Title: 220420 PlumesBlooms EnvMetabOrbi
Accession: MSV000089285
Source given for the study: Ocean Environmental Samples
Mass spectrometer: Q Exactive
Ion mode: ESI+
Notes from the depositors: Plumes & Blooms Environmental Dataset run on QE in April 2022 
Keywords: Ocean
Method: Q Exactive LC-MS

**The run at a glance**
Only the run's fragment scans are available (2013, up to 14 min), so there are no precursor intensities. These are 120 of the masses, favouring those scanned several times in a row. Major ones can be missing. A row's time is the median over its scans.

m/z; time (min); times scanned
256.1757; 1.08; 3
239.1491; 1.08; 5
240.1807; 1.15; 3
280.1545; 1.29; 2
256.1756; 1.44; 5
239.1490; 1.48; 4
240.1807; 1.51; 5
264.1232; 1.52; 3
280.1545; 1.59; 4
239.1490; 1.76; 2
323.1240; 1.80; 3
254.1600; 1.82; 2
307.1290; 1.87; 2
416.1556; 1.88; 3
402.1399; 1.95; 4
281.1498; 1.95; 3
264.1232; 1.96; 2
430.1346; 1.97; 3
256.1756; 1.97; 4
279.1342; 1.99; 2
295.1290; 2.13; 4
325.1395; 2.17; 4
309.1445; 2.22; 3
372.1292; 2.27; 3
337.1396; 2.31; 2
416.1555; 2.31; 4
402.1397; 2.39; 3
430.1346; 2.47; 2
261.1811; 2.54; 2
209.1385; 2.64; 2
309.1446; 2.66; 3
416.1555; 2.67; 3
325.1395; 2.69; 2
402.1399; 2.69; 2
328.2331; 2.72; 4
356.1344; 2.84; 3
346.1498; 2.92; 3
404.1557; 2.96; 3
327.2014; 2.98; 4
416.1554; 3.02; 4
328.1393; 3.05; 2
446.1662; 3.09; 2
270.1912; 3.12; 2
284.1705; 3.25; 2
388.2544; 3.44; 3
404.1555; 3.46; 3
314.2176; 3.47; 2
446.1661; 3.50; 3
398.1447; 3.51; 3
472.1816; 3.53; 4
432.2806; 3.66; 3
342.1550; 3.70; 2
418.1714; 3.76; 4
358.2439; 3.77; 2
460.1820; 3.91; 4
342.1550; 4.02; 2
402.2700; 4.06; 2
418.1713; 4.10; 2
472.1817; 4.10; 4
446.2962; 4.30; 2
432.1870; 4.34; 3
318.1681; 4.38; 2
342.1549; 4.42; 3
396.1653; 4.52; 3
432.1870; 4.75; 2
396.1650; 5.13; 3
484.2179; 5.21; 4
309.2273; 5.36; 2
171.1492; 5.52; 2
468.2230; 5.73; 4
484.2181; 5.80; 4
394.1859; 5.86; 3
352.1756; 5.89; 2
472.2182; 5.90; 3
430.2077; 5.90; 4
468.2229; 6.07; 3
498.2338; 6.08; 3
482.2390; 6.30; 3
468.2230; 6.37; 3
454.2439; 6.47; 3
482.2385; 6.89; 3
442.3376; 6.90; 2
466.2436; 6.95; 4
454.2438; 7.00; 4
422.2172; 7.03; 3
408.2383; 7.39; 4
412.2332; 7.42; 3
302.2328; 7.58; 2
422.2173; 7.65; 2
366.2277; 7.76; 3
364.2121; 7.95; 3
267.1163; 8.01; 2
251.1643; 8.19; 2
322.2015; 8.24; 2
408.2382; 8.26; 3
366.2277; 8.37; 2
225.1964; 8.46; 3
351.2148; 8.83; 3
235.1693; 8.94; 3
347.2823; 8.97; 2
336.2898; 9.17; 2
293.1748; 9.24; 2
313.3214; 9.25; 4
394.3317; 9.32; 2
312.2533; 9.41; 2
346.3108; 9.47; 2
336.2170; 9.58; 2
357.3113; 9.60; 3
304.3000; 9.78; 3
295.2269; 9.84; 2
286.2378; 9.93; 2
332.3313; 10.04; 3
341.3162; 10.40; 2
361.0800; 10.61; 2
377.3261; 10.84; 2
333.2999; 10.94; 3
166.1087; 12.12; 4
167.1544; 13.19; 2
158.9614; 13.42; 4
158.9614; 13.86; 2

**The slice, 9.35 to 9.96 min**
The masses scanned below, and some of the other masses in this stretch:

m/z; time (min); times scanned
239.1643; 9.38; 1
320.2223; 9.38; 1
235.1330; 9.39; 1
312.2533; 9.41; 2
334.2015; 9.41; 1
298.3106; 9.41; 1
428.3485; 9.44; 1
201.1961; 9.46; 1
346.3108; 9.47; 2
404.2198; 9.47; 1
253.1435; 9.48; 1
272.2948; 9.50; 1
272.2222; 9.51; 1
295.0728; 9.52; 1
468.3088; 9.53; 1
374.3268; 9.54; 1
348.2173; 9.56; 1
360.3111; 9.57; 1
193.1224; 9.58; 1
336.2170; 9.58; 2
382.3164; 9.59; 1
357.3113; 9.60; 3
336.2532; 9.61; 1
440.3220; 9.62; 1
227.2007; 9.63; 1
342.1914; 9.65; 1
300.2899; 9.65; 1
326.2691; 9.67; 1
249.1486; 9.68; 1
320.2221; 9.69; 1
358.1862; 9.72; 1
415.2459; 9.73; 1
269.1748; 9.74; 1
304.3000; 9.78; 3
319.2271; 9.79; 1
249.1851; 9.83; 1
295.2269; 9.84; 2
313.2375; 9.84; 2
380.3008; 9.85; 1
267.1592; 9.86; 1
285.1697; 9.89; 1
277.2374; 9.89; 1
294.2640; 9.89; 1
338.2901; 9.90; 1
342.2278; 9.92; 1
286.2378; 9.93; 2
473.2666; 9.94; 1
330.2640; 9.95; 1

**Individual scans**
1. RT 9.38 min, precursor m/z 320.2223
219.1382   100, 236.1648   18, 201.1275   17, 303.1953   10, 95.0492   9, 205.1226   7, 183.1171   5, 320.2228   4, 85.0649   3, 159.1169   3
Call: Ion formula C19H30NO3+; adduct and structure open.
Annotated peaks:
95.0492 = C6H7O+
201.1275 = C14H17O+
205.1226 = C13H17O2+
219.1382 = C14H19O2+
236.1648 = C14H22NO2+
303.1953 = C19H27O3+
320.2228 = precursor

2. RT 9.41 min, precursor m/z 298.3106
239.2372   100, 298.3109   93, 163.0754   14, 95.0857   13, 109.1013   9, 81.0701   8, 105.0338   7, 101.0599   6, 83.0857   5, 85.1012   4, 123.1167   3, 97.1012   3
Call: Ion formula C19H40NO+; adduct and structure open.
Annotated peaks:
81.0701 = C6H9+
83.0857 = C6H11+
95.0857 = C7H11+
109.1013 = C8H13+
239.2372 = C16H31O+
298.3109 = precursor
Ranked candidates for C19H40NO [M]+:
trimethyl(5-oxohexadecyl)azanium, CCCCCCCCCCCC(=O)CCCC[N+](C)(C)C: 0.50
none of these: 0.50

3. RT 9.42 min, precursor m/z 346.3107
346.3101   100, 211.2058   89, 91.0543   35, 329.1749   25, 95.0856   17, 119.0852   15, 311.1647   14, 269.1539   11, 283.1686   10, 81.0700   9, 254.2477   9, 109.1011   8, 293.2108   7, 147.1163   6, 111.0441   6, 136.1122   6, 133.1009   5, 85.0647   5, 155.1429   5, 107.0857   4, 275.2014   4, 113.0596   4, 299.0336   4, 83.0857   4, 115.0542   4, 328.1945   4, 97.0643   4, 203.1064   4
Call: Ion formula C23H40NO+; adduct and structure open.
Annotated peaks:
81.0700 = C6H9+
83.0857 = C6H11+
85.0647 = C5H9O+
91.0543 = C7H7+
95.0856 = C7H11+
107.0857 = C8H11+
109.1011 = C8H13+
119.0852 = C9H11+
133.1009 = C10H13+
136.1122 = C9H14N+
147.1163 = C11H15+
155.1429 = C10H19O+
211.2058 = C14H27O+
254.2477 = C16H32NO+
346.3101 = precursor

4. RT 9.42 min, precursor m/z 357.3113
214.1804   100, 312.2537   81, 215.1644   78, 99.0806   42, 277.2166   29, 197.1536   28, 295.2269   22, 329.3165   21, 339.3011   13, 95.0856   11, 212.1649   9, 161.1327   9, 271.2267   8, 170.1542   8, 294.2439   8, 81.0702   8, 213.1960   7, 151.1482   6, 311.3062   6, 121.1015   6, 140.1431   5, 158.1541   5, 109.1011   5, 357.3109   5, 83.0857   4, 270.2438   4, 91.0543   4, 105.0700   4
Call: Ion formula C20H41N2O3+; adduct and structure open.
Annotated peaks:
81.0702 = C6H9+
83.0857 = C6H11+
91.0543 = C7H7+
95.0856 = C7H11+
99.0806 = C6H11O+
109.1011 = C8H13+
121.1015 = C9H13+
140.1431 = C9H18N+
151.1482 = C11H19+
158.1541 = C9H20NO+
161.1327 = C12H17+
170.1542 = C10H20NO+
197.1536 = C12H21O2+
212.1649 = C12H22NO2+
213.1960 = C12H25N2O+
214.1804 = C12H24NO2+
215.1644 = C12H23O3+
270.2438 = C16H32NO2+
271.2267 = C16H31O3+
294.2439 = C18H32NO2+
311.3062 = C19H39N2O+
312.2537 = C18H34NO3+
329.3165 = C19H41N2O2+
339.3011 = C20H39N2O2+
357.3109 = precursor

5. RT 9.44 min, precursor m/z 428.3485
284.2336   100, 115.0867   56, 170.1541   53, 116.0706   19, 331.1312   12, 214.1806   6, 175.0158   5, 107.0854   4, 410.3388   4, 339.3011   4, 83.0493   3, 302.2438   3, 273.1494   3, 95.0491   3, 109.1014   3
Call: Ion C23H46N3O4+, likely [M+H]+ of C23H45N3O4; structure open.
Annotated peaks:
115.0867 = C5H11N2O+
116.0706 = C5H10NO2+
170.1541 = C10H20NO+
214.1806 = C12H24NO2+
284.2336 = C15H30N3O2+

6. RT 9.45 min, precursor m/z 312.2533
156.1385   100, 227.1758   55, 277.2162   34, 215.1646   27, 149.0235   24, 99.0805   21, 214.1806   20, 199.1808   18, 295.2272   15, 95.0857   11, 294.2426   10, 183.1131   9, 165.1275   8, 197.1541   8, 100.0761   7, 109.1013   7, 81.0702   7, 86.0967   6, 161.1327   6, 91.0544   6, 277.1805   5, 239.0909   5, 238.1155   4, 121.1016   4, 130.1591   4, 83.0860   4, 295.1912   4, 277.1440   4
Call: Ion formula C18H34NO3+; adduct and structure open.
Annotated peaks:
81.0702 = C6H9+
91.0544 = C7H7+
95.0857 = C7H11+
99.0805 = C6H11O+
109.1013 = C8H13+
156.1385 = C9H18NO+
161.1327 = C12H17+
165.1275 = C11H17O+
197.1541 = C12H21O2+
214.1806 = C12H24NO2+
215.1646 = C12H23O3+
277.2162 = C18H29O2+
294.2426 = C18H32NO2+
295.2272 = C18H31O3+

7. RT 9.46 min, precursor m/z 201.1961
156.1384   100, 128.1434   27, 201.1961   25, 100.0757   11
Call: Ion C11H25N2O+, likely [M+H]+ of C11H24N2O; structure open.
Annotated peaks:
100.0757 = C5H10NO+
128.1434 = C8H18N+
156.1384 = C9H18NO+
201.1961 = precursor

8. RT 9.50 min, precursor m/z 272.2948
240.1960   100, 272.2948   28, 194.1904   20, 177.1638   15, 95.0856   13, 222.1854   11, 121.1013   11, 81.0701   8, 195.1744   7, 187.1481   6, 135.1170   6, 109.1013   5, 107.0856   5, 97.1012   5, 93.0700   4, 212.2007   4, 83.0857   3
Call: Unknown.

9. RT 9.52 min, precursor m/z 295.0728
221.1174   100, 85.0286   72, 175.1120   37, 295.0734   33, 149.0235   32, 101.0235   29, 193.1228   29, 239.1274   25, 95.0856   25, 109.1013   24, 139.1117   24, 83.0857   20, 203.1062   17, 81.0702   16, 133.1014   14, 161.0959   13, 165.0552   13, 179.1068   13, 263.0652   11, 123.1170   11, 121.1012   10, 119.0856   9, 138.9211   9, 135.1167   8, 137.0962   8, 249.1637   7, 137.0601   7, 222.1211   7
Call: Small ions: 161.0959 C11H13O+, 137.0962 C9H13O+, 137.0601 C8H9O2+, 135.1167 C10H15+, 133.1014 C10H13+, 121.1012 C9H13+, 119.0856 C9H11+, 109.1013 C8H13+, 101.0235 C4H5O3+, 95.0856 C7H11+, 85.0286 C4H5O2+, 83.0857 C6H11+, 81.0702 C6H9+.

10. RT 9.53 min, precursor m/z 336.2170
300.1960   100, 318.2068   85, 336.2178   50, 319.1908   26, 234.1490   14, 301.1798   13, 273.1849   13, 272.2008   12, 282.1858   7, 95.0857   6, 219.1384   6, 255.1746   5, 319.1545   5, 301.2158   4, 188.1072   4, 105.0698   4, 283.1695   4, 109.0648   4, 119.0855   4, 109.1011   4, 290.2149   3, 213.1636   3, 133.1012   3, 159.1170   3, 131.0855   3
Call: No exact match. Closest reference: Cycloheximide, CC1CC(C)C(=O)C(C(O)CC2CC(=O)N=C(O)C2)C1 ([M+H]+ 282.1700), shifted by +54.0470 (+C4H6). Formula C19H29NO4, [M+H]+. The formula is firmer than the structure.
Annotated peaks:
95.0857 = C7H11+
105.0698 = C8H9+
109.1011 = C8H13+
119.0855 = C9H11+
159.1170 = C12H15+
213.1636 = C16H21+
219.1384 = C14H19O2+
255.1746 = C18H23O+
272.2008 = C18H26NO+
273.1849 = C18H25O2+
282.1858 = C19H24NO+
283.1695 = C19H23O2+
300.1960 = C19H26NO2+
301.1798 = C19H25O3+
318.2068 = C19H28NO3+
319.1908 = C19H27O4+
336.2178 = precursor

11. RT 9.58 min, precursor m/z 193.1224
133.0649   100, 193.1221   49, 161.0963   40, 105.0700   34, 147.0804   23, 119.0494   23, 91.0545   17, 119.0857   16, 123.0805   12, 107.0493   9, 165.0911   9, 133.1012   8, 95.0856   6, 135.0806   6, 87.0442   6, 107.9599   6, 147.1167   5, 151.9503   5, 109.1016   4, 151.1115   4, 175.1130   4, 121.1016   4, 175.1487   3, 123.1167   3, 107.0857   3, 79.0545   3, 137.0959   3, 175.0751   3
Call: Ion formula C12H17O2+; adduct and structure open.
Annotated peaks:
87.0442 = C4H7O2+
91.0545 = C7H7+
95.0856 = C7H11+
105.0700 = C8H9+
107.0493 = C7H7O+
109.1016 = C8H13+
119.0494 = C8H7O+
119.0857 = C9H11+
123.0805 = C8H11O+
133.0649 = C9H9O+
133.1012 = C10H13+
135.0806 = C9H11O+
147.0804 = C10H11O+
147.1167 = C11H15+
151.1115 = C10H15O+
161.0963 = C11H13O+
165.0911 = C10H13O2+
193.1221 = precursor

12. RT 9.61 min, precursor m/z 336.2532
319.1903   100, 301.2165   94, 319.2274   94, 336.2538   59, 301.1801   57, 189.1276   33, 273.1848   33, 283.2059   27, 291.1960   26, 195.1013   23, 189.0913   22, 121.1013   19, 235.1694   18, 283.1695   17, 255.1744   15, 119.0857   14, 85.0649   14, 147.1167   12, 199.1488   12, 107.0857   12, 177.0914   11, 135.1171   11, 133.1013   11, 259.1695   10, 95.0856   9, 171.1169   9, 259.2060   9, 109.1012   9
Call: Ion C20H34NO3+, likely [M+NH4]+ of C20H30O3; structure open.
Annotated peaks:
85.0649 = C5H9O+
95.0856 = C7H11+
107.0857 = C8H11+
109.1012 = C8H13+
119.0857 = C9H11+
121.1013 = C9H13+
133.1013 = C10H13+
135.1171 = C10H15+
147.1167 = C11H15+
171.1169 = C13H15+
177.0914 = C11H13O2+
189.1276 = C13H17O+
195.1013 = C11H15O3+
235.1694 = C15H23O2+
255.1744 = C18H23O+
259.1695 = C17H23O2+
259.2060 = C18H27O+
273.1848 = C18H25O2+
283.2059 = C20H27O+
291.1960 = C18H27O3+
301.2165 = C20H29O2+
319.2274 = C20H31O3+
336.2538 = precursor

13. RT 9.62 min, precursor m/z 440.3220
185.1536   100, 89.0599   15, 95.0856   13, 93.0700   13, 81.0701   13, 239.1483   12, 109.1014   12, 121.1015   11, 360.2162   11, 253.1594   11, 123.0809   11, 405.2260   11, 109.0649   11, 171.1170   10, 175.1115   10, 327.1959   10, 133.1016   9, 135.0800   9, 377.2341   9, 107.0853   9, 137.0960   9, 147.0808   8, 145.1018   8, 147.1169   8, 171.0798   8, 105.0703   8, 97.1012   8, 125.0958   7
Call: Ion formula probably C21H46NO8+. The call may need more than this one scan.
Annotated peaks:
81.0701 = C6H9+
89.0599 = C4H9O2+
93.0700 = C7H9+
95.0856 = C7H11+
97.1012 = C7H13+
105.0703 = C8H9+
107.0853 = C8H11+
109.0649 = C7H9O+
109.1014 = C8H13+
121.1015 = C9H13+
123.0809 = C8H11O+
125.0958 = C8H13O+
133.1016 = C10H13+
135.0800 = C9H11O+
137.0960 = C9H13O+
145.1018 = C11H13+
147.0808 = C10H11O+
147.1169 = C11H15+
171.0798 = C12H11O+
171.1170 = C13H15+
175.1115 = C12H15O+
185.1536 = C11H21O2+
239.1483 = C10H23O6+
Ranked candidates for C21H42O8 [M+NH4]+:
CCCCCCCCC(=O)OCCOCCOCCOCCOCCOCCO: 0.34
CC(CC(=O)OCCOCCOCCOCCOCCOCCO)CC(C)(C)C: 0.03
none of these: 0.63

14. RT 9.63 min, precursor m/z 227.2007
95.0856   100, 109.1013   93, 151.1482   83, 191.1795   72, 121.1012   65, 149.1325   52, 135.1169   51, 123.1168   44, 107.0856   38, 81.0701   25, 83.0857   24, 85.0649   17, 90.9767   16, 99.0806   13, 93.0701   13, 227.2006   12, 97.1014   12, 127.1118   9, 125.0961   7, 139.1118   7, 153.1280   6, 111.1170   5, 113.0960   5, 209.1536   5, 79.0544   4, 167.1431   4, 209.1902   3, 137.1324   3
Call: Ion formula C14H27O2+; adduct and structure open.
Annotated peaks:
79.0544 = C6H7+
81.0701 = C6H9+
83.0857 = C6H11+
85.0649 = C5H9O+
93.0701 = C7H9+
95.0856 = C7H11+
97.1014 = C7H13+
99.0806 = C6H11O+
107.0856 = C8H11+
109.1013 = C8H13+
111.1170 = C8H15+
113.0960 = C7H13O+
121.1012 = C9H13+
123.1168 = C9H15+
125.0961 = C8H13O+
127.1118 = C8H15O+
139.1118 = C9H15O+
149.1325 = C11H17+
151.1482 = C11H19+
153.1280 = C10H17O+
191.1795 = C14H23+
227.2006 = precursor

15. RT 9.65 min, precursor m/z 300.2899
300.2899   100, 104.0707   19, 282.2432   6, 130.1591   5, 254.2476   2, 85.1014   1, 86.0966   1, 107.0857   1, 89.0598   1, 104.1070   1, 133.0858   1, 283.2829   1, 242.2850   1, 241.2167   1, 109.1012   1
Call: Ion formula C18H38NO2+; adduct and structure open.
Annotated peaks:
85.1014 = C6H13+
86.0966 = C5H12N+
104.0707 = C4H10NO2+
104.1070 = C5H14NO+
107.0857 = C8H11+
130.1591 = C8H20N+
254.2476 = C16H32NO+
300.2899 = precursor

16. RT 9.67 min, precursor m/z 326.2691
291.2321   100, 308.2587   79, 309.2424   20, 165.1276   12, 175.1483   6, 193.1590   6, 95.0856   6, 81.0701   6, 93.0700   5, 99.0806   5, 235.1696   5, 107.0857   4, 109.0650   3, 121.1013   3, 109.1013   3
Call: Ion formula C19H36NO3+; adduct and structure open.
Annotated peaks:
81.0701 = C6H9+
93.0700 = C7H9+
95.0856 = C7H11+
99.0806 = C6H11O+
107.0857 = C8H11+
165.1276 = C11H17O+
175.1483 = C13H19+
193.1590 = C13H21O+
291.2321 = C19H31O2+
308.2587 = C19H34NO2+
309.2424 = C19H33O3+

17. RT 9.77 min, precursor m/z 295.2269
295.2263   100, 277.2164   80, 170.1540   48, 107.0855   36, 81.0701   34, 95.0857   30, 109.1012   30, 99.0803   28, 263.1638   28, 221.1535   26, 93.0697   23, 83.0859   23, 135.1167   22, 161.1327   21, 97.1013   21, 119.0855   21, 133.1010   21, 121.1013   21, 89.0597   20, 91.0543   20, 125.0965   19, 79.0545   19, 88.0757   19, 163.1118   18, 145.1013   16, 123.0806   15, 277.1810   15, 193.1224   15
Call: Ion formula C18H31O3+; adduct and structure open.
Annotated peaks:
79.0545 = C6H7+
81.0701 = C6H9+
83.0859 = C6H11+
91.0543 = C7H7+
93.0697 = C7H9+
95.0857 = C7H11+
97.1013 = C7H13+
99.0803 = C6H11O+
107.0855 = C8H11+
109.1012 = C8H13+
119.0855 = C9H11+
121.1013 = C9H13+
123.0806 = C8H11O+
125.0965 = C8H13O+
133.1010 = C10H13+
135.1167 = C10H15+
145.1013 = C11H13+
161.1327 = C12H17+
163.1118 = C11H15O+
193.1224 = C12H17O2+
221.1535 = C14H21O2+
277.2164 = C18H29O2+
295.2263 = precursor

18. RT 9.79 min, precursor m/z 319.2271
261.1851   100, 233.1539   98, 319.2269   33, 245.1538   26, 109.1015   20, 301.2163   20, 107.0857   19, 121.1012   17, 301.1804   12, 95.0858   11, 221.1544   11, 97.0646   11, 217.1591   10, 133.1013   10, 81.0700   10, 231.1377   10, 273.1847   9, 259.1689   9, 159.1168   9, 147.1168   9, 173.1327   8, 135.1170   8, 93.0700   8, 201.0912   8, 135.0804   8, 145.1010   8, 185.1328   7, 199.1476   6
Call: Ion formula C20H31O3+; adduct and structure open.
Annotated peaks:
81.0700 = C6H9+
93.0700 = C7H9+
95.0858 = C7H11+
97.0646 = C6H9O+
107.0857 = C8H11+
109.1015 = C8H13+
121.1012 = C9H13+
133.1013 = C10H13+
135.0804 = C9H11O+
135.1170 = C10H15+
145.1010 = C11H13+
147.1168 = C11H15+
159.1168 = C12H15+
173.1327 = C13H17+
185.1328 = C14H17+
199.1476 = C15H19+
217.1591 = C15H21O+
221.1544 = C14H21O2+
231.1377 = C15H19O2+
233.1539 = C15H21O2+
245.1538 = C16H21O2+
259.1689 = C17H23O2+
261.1851 = C17H25O2+
273.1847 = C18H25O2+
301.2163 = C20H29O2+
319.2269 = precursor

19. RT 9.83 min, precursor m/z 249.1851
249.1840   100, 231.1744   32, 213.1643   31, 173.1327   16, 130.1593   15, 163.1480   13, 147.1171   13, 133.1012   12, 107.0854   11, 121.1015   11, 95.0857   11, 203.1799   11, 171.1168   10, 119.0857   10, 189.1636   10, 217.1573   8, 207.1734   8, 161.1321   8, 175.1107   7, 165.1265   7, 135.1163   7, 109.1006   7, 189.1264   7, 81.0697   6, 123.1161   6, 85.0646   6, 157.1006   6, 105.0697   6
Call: Ion formula C16H25O2+; adduct and structure open.
Annotated peaks:
81.0697 = C6H9+
85.0646 = C5H9O+
95.0857 = C7H11+
105.0697 = C8H9+
107.0854 = C8H11+
109.1006 = C8H13+
119.0857 = C9H11+
121.1015 = C9H13+
123.1161 = C9H15+
133.1012 = C10H13+
135.1163 = C10H15+
147.1171 = C11H15+
161.1321 = C12H17+
163.1480 = C12H19+
171.1168 = C13H15+
173.1327 = C13H17+
189.1636 = C14H21+
203.1799 = C15H23+
213.1643 = C16H21+
231.1744 = C16H23O+
249.1840 = precursor

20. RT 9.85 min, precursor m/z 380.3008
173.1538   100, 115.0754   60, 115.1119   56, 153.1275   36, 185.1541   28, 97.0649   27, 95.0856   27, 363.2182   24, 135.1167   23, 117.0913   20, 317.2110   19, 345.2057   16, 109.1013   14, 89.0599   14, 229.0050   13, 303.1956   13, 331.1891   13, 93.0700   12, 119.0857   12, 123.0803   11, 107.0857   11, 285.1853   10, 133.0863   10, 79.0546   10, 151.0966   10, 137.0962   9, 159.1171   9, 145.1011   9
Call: Ion C19H42NO6+, likely [M+NH4]+ of C19H38O6; structure open.
Annotated peaks:
79.0546 = C6H7+
89.0599 = C4H9O2+
93.0700 = C7H9+
95.0856 = C7H11+
97.0649 = C6H9O+
107.0857 = C8H11+
109.1013 = C8H13+
115.0754 = C6H11O2+
115.1119 = C7H15O+
117.0913 = C6H13O2+
119.0857 = C9H11+
123.0803 = C8H11O+
133.0863 = C6H13O3+
135.1167 = C10H15+
137.0962 = C9H13O+
145.1011 = C11H13+
151.0966 = C6H15O4+
153.1275 = C10H17O+
159.1171 = C12H15+
173.1538 = C10H21O2+
185.1541 = C11H21O2+

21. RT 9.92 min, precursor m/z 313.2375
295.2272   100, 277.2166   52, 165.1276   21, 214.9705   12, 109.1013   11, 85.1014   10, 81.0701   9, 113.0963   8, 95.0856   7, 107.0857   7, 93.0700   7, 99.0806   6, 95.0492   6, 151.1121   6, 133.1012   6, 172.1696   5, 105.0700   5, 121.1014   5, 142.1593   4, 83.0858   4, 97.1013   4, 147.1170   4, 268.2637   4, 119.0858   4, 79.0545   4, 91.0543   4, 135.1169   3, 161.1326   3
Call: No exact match. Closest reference: FA 18:2;O ([M+H]+ 297.2424), shifted by +15.9949 (+O). Likely C18H32O4, observed as [M+H]+. The formula is firmer than the structure.
Annotated peaks:
79.0545 = C6H7+
81.0701 = C6H9+
83.0858 = C6H11+
93.0700 = C7H9+
95.0492 = C6H7O+
95.0856 = C7H11+
97.1013 = C7H13+
99.0806 = C6H11O+
105.0700 = C8H9+
107.0857 = C8H11+
109.1013 = C8H13+
113.0963 = C7H13O+
119.0858 = C9H11+
121.1014 = C9H13+
133.1012 = C10H13+
135.1169 = C10H15+
147.1170 = C11H15+
151.1121 = C10H15O+
161.1326 = C12H17+
165.1276 = C11H17O+
277.2166 = C18H29O2+
295.2272 = C18H31O3+

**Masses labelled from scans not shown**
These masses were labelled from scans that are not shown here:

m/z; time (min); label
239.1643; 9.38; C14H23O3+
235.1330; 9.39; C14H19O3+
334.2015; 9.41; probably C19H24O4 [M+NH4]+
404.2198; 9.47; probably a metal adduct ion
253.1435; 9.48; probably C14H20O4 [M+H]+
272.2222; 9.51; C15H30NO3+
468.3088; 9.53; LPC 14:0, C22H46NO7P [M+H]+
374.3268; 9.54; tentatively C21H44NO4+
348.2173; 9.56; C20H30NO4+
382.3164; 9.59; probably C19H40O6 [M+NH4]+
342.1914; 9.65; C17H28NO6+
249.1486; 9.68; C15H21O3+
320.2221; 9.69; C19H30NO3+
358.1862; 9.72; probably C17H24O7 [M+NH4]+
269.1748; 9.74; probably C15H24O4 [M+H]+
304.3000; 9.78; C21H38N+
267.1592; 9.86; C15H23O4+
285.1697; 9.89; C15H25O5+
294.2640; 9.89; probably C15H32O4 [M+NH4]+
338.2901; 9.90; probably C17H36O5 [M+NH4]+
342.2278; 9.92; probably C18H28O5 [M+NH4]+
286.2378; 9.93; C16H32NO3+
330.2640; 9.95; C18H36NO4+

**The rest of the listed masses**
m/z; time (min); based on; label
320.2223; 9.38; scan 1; C19H30NO3+
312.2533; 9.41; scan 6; C18H34NO3+
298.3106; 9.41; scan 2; C19H40NO+
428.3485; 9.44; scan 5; probably C23H45N3O4 [M+H]+
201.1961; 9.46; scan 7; probably C11H24N2O [M+H]+
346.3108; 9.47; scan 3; C23H40NO+
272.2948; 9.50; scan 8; no label
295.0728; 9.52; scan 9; no label
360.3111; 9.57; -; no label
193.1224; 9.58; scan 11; C12H17O2+
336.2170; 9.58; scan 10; probably C19H29NO4 [M+H]+
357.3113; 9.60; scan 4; C20H41N2O3+
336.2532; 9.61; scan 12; probably C20H30O3 [M+NH4]+
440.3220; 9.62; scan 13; tentatively C21H46NO8+
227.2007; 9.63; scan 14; C14H27O2+
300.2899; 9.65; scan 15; C18H38NO2+
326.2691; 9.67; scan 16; C19H36NO3+
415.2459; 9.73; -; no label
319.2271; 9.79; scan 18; C20H31O3+
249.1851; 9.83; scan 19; C16H25O2+
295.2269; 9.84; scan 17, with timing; probably [M+H-H2O]+ of the molecule that gives 313.2375 (C18H32O4)
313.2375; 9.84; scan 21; probably C18H32O4 [M+H]+
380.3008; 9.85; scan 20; probably C19H38O6 [M+NH4]+
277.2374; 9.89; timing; probably [M+H]+ of the molecule that gives 294.2640 (C15H32O4)
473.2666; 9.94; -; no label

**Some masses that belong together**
- At 9.84 min, 2 masses probably come from one molecule, C18H32O4: 313.2375 [M+H]+ and 295.2269 [M+H-H2O]+.
- At 9.89 min, 2 masses probably come from one molecule, C15H32O4: 294.2640 [M+NH4]+ and 277.2374 [M+H]+.